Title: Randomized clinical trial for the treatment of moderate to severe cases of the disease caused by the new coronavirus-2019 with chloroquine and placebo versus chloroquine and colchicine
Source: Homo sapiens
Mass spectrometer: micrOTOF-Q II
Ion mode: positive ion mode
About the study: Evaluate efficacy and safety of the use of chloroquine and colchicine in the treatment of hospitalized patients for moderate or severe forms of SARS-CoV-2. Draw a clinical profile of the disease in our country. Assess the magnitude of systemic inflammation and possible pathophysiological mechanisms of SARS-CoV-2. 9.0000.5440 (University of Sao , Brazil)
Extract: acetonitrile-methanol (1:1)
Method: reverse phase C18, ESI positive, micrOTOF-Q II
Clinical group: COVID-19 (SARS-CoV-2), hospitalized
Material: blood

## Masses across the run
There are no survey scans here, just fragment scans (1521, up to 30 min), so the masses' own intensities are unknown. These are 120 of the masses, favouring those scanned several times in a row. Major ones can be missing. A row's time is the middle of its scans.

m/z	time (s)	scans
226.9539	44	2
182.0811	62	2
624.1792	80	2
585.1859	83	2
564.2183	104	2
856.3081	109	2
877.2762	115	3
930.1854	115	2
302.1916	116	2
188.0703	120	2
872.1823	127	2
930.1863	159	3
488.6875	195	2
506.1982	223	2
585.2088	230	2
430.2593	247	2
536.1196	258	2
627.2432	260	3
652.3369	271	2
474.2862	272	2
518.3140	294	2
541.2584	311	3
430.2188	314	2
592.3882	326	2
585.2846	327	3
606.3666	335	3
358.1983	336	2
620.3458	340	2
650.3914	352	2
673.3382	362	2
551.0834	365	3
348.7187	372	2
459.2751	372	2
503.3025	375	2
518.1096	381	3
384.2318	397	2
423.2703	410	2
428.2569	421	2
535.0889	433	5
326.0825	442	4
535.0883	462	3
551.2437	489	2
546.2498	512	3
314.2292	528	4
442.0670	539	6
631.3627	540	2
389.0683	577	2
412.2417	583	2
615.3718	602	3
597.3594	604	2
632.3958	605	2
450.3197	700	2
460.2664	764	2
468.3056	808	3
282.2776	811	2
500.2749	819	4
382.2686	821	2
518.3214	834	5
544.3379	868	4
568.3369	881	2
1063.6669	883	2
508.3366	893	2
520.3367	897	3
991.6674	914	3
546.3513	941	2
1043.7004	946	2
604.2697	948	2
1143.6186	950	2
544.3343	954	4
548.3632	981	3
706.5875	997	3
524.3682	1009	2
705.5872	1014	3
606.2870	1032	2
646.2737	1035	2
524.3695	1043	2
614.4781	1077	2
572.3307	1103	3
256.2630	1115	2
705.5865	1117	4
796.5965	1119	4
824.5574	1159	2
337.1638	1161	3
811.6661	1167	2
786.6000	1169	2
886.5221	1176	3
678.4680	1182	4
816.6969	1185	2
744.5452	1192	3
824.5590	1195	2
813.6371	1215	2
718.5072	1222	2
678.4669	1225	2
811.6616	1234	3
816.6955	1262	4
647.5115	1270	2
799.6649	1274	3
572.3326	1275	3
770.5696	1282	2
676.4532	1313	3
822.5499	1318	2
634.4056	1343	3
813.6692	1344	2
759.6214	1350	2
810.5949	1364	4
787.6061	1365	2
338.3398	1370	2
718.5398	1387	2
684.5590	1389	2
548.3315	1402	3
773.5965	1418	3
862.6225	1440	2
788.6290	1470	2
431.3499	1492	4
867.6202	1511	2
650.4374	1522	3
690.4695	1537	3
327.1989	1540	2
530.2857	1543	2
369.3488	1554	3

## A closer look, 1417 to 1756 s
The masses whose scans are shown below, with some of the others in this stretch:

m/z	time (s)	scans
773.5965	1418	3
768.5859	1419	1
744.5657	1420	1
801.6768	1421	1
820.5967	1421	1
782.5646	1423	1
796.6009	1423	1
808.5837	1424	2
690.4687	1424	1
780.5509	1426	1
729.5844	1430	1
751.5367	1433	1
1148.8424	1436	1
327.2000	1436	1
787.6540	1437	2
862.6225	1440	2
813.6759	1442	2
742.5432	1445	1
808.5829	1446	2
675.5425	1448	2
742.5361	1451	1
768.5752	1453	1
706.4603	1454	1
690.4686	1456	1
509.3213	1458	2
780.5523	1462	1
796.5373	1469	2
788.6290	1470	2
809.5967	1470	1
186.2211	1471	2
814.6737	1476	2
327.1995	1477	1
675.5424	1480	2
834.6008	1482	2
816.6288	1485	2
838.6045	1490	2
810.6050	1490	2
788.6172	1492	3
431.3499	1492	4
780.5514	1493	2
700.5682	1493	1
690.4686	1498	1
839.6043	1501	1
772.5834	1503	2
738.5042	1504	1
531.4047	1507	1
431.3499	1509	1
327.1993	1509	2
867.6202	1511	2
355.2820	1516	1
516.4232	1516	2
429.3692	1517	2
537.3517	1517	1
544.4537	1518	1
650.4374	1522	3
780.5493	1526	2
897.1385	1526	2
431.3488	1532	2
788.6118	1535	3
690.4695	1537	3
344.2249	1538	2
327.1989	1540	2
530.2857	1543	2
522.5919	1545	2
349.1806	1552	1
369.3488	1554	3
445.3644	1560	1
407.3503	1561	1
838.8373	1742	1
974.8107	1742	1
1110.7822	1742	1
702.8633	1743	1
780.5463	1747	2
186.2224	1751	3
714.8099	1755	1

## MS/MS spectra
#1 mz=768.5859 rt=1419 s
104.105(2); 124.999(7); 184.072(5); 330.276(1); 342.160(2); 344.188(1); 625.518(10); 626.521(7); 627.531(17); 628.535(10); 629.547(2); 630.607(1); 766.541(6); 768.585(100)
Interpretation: Best ion formula, uncertain: C44H83NO7P+. A better scan would help confirm this.
Annotated peaks: 104.105 C5H14NO+; 124.999 C2H6O4P+; 184.072 C5H15NO4P+; 330.276 C22H36NO+; 344.188 C20H26NO4+; 626.521 C37H73NO4P+; 629.547 C41H73O4+; 768.585 C44H83NO7P+ precursor

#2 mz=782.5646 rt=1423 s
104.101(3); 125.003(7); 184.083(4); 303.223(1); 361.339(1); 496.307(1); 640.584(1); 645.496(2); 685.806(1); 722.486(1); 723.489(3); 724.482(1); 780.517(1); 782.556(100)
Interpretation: A weak lead: PC 34:1, C42H82NO8P, [M+Na]+.
Annotated peaks: 723.489 C39H73NaO8P+ loss of C3H9N; 724.482 C38H72NNaO8P+ loss of C4H10; 782.556 C42H82NNaO8P+ precursor

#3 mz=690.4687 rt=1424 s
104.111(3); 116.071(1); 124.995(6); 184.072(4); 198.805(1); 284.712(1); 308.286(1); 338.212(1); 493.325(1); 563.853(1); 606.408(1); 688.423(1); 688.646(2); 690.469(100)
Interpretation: By mass alone: 116.071 C5H10NO2+.

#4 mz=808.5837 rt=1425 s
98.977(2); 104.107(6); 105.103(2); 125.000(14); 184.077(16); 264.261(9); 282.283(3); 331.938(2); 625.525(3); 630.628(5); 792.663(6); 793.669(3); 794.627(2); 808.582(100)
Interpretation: Probably PC 38:5, C46H82NO8P, as [M+H]+.
Annotated peaks: 104.107 C5H14NO+; 125.000 C2H6O4P+; 184.077 C12H10NO+; 808.582 C46H83NO8P+ precursor

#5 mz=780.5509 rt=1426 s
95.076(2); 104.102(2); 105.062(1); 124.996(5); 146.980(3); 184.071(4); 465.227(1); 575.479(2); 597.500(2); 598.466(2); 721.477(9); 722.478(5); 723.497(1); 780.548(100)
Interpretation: Likely formula C44H78NO8P ([M+H]+, ion C44H79NO8P+). Class: Glycerophospholipids.
Annotated peaks: 575.479 C33H68O5P+; 721.477 C41H70O8P+ loss of C3H9N; 722.478 C40H69NO8P+ loss of C4H10; 723.497 C41H72O8P+ loss of C3H7N; 780.548 C44H79NO8P+ precursor

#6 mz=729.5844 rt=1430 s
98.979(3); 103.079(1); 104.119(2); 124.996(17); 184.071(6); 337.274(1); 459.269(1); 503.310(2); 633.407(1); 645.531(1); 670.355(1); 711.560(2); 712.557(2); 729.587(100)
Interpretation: Best ion formula, uncertain: C41H82N2O6P+.
Annotated peaks: 124.996 C4HN2O3+; 184.071 C5H15NO4P+; 712.557 C41H79NO6P+ loss of NH3; 729.587 C41H82N2O6P+ precursor

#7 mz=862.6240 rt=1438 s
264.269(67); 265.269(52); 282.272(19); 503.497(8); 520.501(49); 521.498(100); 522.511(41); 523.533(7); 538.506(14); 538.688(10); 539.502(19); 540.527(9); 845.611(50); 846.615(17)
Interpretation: The ion is C46H88NO13+.

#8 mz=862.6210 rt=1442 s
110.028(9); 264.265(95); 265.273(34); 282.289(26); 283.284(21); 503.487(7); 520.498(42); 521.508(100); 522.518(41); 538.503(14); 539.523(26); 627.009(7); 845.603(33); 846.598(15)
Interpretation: Best ion formula, uncertain: C46H88NO13+. Class: Sphingolipids.
Annotated peaks: 264.265 C18H34N+; 522.518 C34H68NO2+; 845.603 C46H85O13+ loss of NH3; 846.598 C45H84NO13+ loss of CH4

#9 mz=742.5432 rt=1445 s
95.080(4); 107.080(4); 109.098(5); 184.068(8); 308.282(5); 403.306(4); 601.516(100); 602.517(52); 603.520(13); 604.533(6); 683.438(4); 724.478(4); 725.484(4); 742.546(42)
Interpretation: Best ion formula, uncertain: C41H77NO8P+. A better scan would help confirm this.
Annotated peaks: 601.516 C39H69O4+

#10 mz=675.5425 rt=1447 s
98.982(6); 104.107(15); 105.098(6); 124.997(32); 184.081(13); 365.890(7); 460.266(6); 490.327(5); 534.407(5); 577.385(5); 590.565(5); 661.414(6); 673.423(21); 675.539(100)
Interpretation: Likely formula C37H75N2O6P ([M+H]+, ion C37H76N2O6P+).

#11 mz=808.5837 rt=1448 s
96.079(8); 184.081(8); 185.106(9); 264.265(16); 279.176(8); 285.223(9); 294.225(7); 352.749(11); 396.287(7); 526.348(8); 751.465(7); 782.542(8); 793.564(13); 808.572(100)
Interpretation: A weak lead: PC 36:2, C44H84NO8P, [M+Na]+. This ion alone may not settle the call.
Annotated peaks: 279.176 C20H23O+; 285.223 C20H29O+; 294.225 C14H32NO5+; 526.348 C25H53NO8P+; 808.572 C44H84NNaO8P+ precursor

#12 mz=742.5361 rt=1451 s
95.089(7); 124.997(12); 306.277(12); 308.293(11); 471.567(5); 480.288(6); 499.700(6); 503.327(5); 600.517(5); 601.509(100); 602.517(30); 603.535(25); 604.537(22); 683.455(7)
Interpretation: Level 3: PE 36:3 | C41H76NO8P | [M+H]+. Only the total of carbons and double bonds is known.
Annotated peaks: 306.277 C20H36NO+; 308.293 C20H38NO+; 603.535 C39H71O4+

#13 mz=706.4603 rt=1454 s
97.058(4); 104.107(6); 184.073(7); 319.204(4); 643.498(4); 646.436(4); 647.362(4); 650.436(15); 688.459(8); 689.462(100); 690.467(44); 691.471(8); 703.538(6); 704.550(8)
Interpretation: By mass alone: 104.107 C5H14NO+. Ranked ion formulas (unconfirmed): C36H69NO10P+ 0.10.

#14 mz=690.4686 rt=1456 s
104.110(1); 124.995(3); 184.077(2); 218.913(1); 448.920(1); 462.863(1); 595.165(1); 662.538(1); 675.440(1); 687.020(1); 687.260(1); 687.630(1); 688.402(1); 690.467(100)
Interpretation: A weak lead: PS O-30:2, C36H68NO9P, [M+H]+.

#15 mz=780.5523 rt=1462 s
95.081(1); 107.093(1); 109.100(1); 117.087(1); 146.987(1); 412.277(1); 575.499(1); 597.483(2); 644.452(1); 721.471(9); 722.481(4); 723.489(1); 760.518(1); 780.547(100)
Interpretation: A weak lead: PC 34:2, C42H80NO8P, [M+Na]+.
Annotated peaks: 721.471 C39H71NaO8P+ loss of C3H9N; 723.489 C39H73NaO8P+ loss of C3H7N; 780.547 C42H80NNaO8P+ precursor

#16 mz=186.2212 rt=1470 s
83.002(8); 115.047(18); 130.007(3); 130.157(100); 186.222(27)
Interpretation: The ion is C12H28N+. Class: Organonitrogen compounds.
Annotated peaks: 130.157 C8H20N+ loss of C4H8; 186.222 C12H28N+ precursor

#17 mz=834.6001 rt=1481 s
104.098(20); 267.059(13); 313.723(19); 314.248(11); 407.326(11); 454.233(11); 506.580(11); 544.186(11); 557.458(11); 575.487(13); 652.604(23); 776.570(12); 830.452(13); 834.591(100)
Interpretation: A weak lead: PC 40:6, C48H84NO8P, [M+H]+. A better scan would help confirm this.
Annotated peaks: 314.248 C21H32NO+; 557.458 C36H61O4+; 652.604 C44H78NO2+; 834.591 C48H85NO8P+ precursor

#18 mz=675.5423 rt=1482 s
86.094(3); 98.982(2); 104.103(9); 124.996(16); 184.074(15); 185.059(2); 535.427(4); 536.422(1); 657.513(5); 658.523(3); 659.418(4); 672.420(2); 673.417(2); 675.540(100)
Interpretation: Level 3: SM 32:1;O2 | C37H75N2O6P | [M+H]+. Only the total of carbons and double bonds is known.
Annotated peaks: 86.094 C5H12N+; 124.996 C4HN2O3+; 185.059 C12H9O2+; 535.427 C28H60N2O5P+; 675.540 C37H76N2O6P+ precursor

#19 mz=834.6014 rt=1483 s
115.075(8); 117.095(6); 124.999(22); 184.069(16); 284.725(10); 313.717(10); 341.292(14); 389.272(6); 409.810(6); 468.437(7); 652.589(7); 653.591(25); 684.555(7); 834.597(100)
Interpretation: A weak lead: PC 40:6, C48H84NO8P, [M+H]+.
Annotated peaks: 115.075 C6H11O2+; 124.999 C2H6O4P+; 468.437 C29H58NO3+; 834.597 C48H85NO8P+ precursor

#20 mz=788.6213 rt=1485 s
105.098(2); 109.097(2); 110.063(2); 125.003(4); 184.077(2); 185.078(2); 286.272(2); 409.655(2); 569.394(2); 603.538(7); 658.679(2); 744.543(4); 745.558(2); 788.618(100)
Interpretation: Best ion formula, uncertain: C44H87NO8P+. A better scan would help confirm this.

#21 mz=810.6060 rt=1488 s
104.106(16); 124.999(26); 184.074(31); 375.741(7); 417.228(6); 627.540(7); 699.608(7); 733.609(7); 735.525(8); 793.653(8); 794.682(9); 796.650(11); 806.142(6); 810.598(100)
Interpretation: Best ion formula, uncertain: C46H85NO8P+. A better scan would help confirm this.

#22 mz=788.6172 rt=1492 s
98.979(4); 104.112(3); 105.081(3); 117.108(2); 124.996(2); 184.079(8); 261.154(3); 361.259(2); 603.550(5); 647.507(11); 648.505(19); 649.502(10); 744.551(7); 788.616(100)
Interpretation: A weak lead: PC 36:1, C44H86NO8P, [M+H]+. A better scan would help confirm this.
Annotated peaks: 744.551 C41H79NO8P+ loss of C3H8; 788.616 C44H87NO8P+ precursor

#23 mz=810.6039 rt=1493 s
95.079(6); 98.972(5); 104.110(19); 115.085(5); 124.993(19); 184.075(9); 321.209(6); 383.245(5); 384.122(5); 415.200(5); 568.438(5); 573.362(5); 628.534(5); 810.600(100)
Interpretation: Best ion formula, uncertain: C44H86NNaO8P+. This ion alone may not settle the call.

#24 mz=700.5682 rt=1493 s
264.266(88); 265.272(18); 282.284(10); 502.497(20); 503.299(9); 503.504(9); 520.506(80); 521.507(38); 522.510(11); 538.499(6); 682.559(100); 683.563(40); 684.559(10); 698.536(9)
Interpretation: The fragments point to hexosylceramide: HexCer 18:1;O2/16:0, C40H77NO8, [M+H]+.
Annotated peaks: 264.266 C18H34N+; 502.497 C34H64NO+; 520.506 C34H66NO2+; 521.507 C38H65+; 538.499 C37H64NO+; 682.559 C40H76NO7+ loss of H2O

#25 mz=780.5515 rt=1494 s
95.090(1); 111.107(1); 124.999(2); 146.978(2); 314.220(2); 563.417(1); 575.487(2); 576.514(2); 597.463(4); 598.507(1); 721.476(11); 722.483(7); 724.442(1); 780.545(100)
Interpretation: A weak lead: PC O-34:3;O, C42H80NO8P, [M+Na]+.
Annotated peaks: 721.476 C39H71NaO8P+ loss of C3H9N; 780.545 C42H80NNaO8P+ precursor

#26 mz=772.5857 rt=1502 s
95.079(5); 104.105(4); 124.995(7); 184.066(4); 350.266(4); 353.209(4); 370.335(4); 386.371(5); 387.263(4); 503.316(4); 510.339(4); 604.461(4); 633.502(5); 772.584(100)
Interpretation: Best ion formula, uncertain: C43H83NO8P+. A better scan would help confirm this.

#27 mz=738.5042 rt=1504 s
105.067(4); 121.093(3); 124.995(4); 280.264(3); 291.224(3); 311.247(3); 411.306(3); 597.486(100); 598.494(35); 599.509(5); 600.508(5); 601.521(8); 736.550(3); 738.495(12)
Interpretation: PE 36:5, C41H72NO8P, [M+H]+; phosphatidylethanolamine by its class-specific fragments. Only the total of carbons and double bonds is known.
Annotated peaks: 597.486 C39H65O4+; 598.494 C35H69NO4P+; 601.521 C39H69O4+

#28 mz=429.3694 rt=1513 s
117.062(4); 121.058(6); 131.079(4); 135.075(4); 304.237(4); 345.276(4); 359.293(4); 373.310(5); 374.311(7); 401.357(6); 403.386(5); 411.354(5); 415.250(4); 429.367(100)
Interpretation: Mass differences fit C4H8 to 373.310.

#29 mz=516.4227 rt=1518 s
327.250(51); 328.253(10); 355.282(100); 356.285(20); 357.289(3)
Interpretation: Likely formula C29H54O6 ([M+NH4]+, ion C29H58NO6+). Class: Glycerolipids.
Annotated peaks: 327.250 C19H35O4+; 355.282 C21H39O4+

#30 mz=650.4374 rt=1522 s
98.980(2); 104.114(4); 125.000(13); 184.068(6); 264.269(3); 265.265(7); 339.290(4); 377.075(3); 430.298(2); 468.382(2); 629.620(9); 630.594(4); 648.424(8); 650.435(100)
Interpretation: Best ion formula, uncertain: C33H65NO9P+.

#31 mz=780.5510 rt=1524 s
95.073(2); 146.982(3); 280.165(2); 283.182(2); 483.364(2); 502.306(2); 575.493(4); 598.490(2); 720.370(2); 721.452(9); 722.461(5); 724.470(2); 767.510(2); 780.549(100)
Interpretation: Best ion formula, uncertain: C42H80NNaO8P+. A better scan would help confirm this.

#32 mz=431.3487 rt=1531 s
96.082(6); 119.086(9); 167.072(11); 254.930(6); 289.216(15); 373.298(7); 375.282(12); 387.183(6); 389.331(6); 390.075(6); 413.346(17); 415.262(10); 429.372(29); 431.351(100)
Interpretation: By mass alone: 119.086 C9H11+.

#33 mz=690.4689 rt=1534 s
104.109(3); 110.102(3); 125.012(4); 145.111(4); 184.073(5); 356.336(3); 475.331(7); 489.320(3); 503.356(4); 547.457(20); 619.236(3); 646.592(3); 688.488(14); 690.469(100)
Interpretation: Best ion formula, uncertain: C36H69NO9P+.

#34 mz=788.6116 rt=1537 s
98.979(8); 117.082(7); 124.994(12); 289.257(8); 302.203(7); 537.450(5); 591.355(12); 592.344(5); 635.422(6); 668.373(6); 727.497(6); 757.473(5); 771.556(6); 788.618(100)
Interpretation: Best ion formula, uncertain: C44H87NO8P+.

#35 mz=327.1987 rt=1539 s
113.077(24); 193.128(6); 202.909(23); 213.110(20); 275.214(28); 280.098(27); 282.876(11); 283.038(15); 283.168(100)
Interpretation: Best ion formula, uncertain: C14H31O8+. This ion alone may not settle the call. Some main peaks are unassigned, so the spectrum may be mixed.

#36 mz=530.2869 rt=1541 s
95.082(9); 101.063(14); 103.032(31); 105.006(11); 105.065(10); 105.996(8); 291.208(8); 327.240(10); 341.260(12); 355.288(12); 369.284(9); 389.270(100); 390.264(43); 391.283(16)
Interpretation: Best ion formula, uncertain: C26H45NO8P+.
Annotated peaks: 389.270 C24H37O4+; 390.264 C23H36NO4+; 391.283 C24H39O4+

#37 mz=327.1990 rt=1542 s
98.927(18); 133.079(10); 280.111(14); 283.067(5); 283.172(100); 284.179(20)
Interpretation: Best ion formula, uncertain: C14H31O8+. This ion alone may not settle the call.
Annotated peaks: 283.172 C12H27O7+ loss of C2H4O

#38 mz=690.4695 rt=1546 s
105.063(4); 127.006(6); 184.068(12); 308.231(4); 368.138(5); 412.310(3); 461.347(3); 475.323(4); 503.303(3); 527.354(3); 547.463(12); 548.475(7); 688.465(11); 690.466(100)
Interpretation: Best ion formula, uncertain: C36H69NO9P+.

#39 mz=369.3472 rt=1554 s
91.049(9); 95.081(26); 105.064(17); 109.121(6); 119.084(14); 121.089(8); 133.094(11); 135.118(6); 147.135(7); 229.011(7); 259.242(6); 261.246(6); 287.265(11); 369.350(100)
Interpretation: By mass alone: 135.118 C10H15+, 105.064 C3H9N2O2+.

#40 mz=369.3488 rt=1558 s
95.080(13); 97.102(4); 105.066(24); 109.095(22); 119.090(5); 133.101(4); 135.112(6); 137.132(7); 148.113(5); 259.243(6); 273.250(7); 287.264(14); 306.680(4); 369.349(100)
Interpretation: By mass alone: 133.101 C10H13+, 97.102 C7H13+.

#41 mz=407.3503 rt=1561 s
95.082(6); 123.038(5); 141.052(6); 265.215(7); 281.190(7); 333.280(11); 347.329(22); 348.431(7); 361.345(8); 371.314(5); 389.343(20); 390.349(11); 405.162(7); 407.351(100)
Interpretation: Best ion formula, uncertain: C26H47O3+.

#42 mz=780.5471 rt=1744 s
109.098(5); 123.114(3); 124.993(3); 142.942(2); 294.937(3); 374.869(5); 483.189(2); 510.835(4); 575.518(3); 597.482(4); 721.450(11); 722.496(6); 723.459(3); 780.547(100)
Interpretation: Best ion formula, uncertain: C42H80NNaO8P+. This ion alone may not settle the call.

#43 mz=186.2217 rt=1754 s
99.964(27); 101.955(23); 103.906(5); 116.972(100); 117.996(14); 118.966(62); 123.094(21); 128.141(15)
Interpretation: Best ion formula, uncertain: C12H28N+. Some main peaks are unassigned, so the spectrum may be mixed.

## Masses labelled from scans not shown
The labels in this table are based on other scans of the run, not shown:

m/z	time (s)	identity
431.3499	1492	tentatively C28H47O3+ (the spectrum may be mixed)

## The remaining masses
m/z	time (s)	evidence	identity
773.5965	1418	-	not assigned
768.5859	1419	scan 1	tentatively C44H83NO7P+
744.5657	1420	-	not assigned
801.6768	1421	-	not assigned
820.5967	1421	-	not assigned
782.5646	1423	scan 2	tentatively PC 34:1, C42H82NO8P [M+Na]+
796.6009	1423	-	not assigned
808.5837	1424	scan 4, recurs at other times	likely PC 38:5, C46H82NO8P [M+H]+ (perhaps background, or a peak's tail)
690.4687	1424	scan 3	not assigned
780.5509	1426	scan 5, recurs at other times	probably C44H78NO8P [M+H]+ (perhaps background, or a peak's tail)
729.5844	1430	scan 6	tentatively C41H82N2O6P+
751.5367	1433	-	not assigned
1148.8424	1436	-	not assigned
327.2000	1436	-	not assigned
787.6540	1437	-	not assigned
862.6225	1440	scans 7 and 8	probably C46H88NO13+
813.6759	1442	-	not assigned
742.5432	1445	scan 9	tentatively C41H77NO8P+
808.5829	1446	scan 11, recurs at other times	tentatively PC 36:2, C44H84NO8P [M+Na]+ (perhaps background, or a peak's tail)
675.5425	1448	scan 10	probably C37H75N2O6P [M+H]+
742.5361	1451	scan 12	PE 36:3, C41H76NO8P [M+H]+
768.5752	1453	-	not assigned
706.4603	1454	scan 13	not assigned
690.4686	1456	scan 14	tentatively PS O-30:2, C36H68NO9P [M+H]+
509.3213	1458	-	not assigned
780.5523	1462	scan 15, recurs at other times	tentatively PC 34:2, C42H80NO8P [M+Na]+ (perhaps background, or a peak's tail)
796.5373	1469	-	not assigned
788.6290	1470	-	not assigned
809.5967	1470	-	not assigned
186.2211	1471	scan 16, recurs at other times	C12H28N+ (perhaps background, or a peak's tail)
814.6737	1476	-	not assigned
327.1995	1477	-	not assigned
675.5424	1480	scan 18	SM 32:1;O2, C37H75N2O6P [M+H]+
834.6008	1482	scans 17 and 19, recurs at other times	tentatively PC 40:6, C48H84NO8P [M+H]+ (perhaps background, or a peak's tail)
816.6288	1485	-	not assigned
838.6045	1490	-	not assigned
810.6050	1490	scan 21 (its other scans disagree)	tentatively C46H85NO8P+
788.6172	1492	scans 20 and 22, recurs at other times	tentatively PC 36:1, C44H86NO8P [M+H]+ (perhaps background, or a peak's tail)
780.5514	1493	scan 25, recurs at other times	tentatively PC O-34:3;O, C42H80NO8P [M+Na]+ (perhaps background, or a peak's tail)
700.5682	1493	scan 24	HexCer 18:1;O2/16:0, C40H77NO8 [M+H]+
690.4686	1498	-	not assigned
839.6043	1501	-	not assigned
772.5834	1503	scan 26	tentatively C43H83NO8P+
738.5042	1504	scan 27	PE 36:5, C41H72NO8P [M+H]+
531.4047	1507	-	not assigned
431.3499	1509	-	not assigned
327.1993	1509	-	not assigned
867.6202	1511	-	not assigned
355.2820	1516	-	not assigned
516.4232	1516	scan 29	probably C29H54O6 [M+NH4]+
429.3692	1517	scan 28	not assigned
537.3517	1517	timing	probably [M+K]+ of the molecule that gives 516.4232 (C29H54O6)
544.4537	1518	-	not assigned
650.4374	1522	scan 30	tentatively C33H65NO9P+
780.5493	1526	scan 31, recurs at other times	tentatively C42H80NNaO8P+ (perhaps background, or a peak's tail)
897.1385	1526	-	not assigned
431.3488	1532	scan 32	not assigned
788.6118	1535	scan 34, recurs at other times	tentatively C44H87NO8P+ (perhaps background, or a peak's tail)
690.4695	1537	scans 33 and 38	tentatively C36H69NO9P+
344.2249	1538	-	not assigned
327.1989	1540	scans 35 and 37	tentatively C14H31O8+ (the spectrum may be mixed)
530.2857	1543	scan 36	tentatively C26H45NO8P+
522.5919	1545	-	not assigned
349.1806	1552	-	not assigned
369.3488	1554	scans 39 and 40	not assigned
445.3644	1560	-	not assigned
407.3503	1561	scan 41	tentatively C26H47O3+
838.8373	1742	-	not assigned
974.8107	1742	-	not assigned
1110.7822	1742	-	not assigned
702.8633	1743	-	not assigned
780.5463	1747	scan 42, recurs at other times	tentatively C42H80NNaO8P+ (perhaps background, or a peak's tail)
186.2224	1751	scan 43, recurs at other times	tentatively C12H28N+ (the spectrum may be mixed) (perhaps background, or a peak's tail)
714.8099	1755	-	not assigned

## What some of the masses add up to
- At 1516 s, 2 masses probably come from one molecule, C29H54O6: 516.4232 [M+NH4]+ and 537.3517 [M+K]+.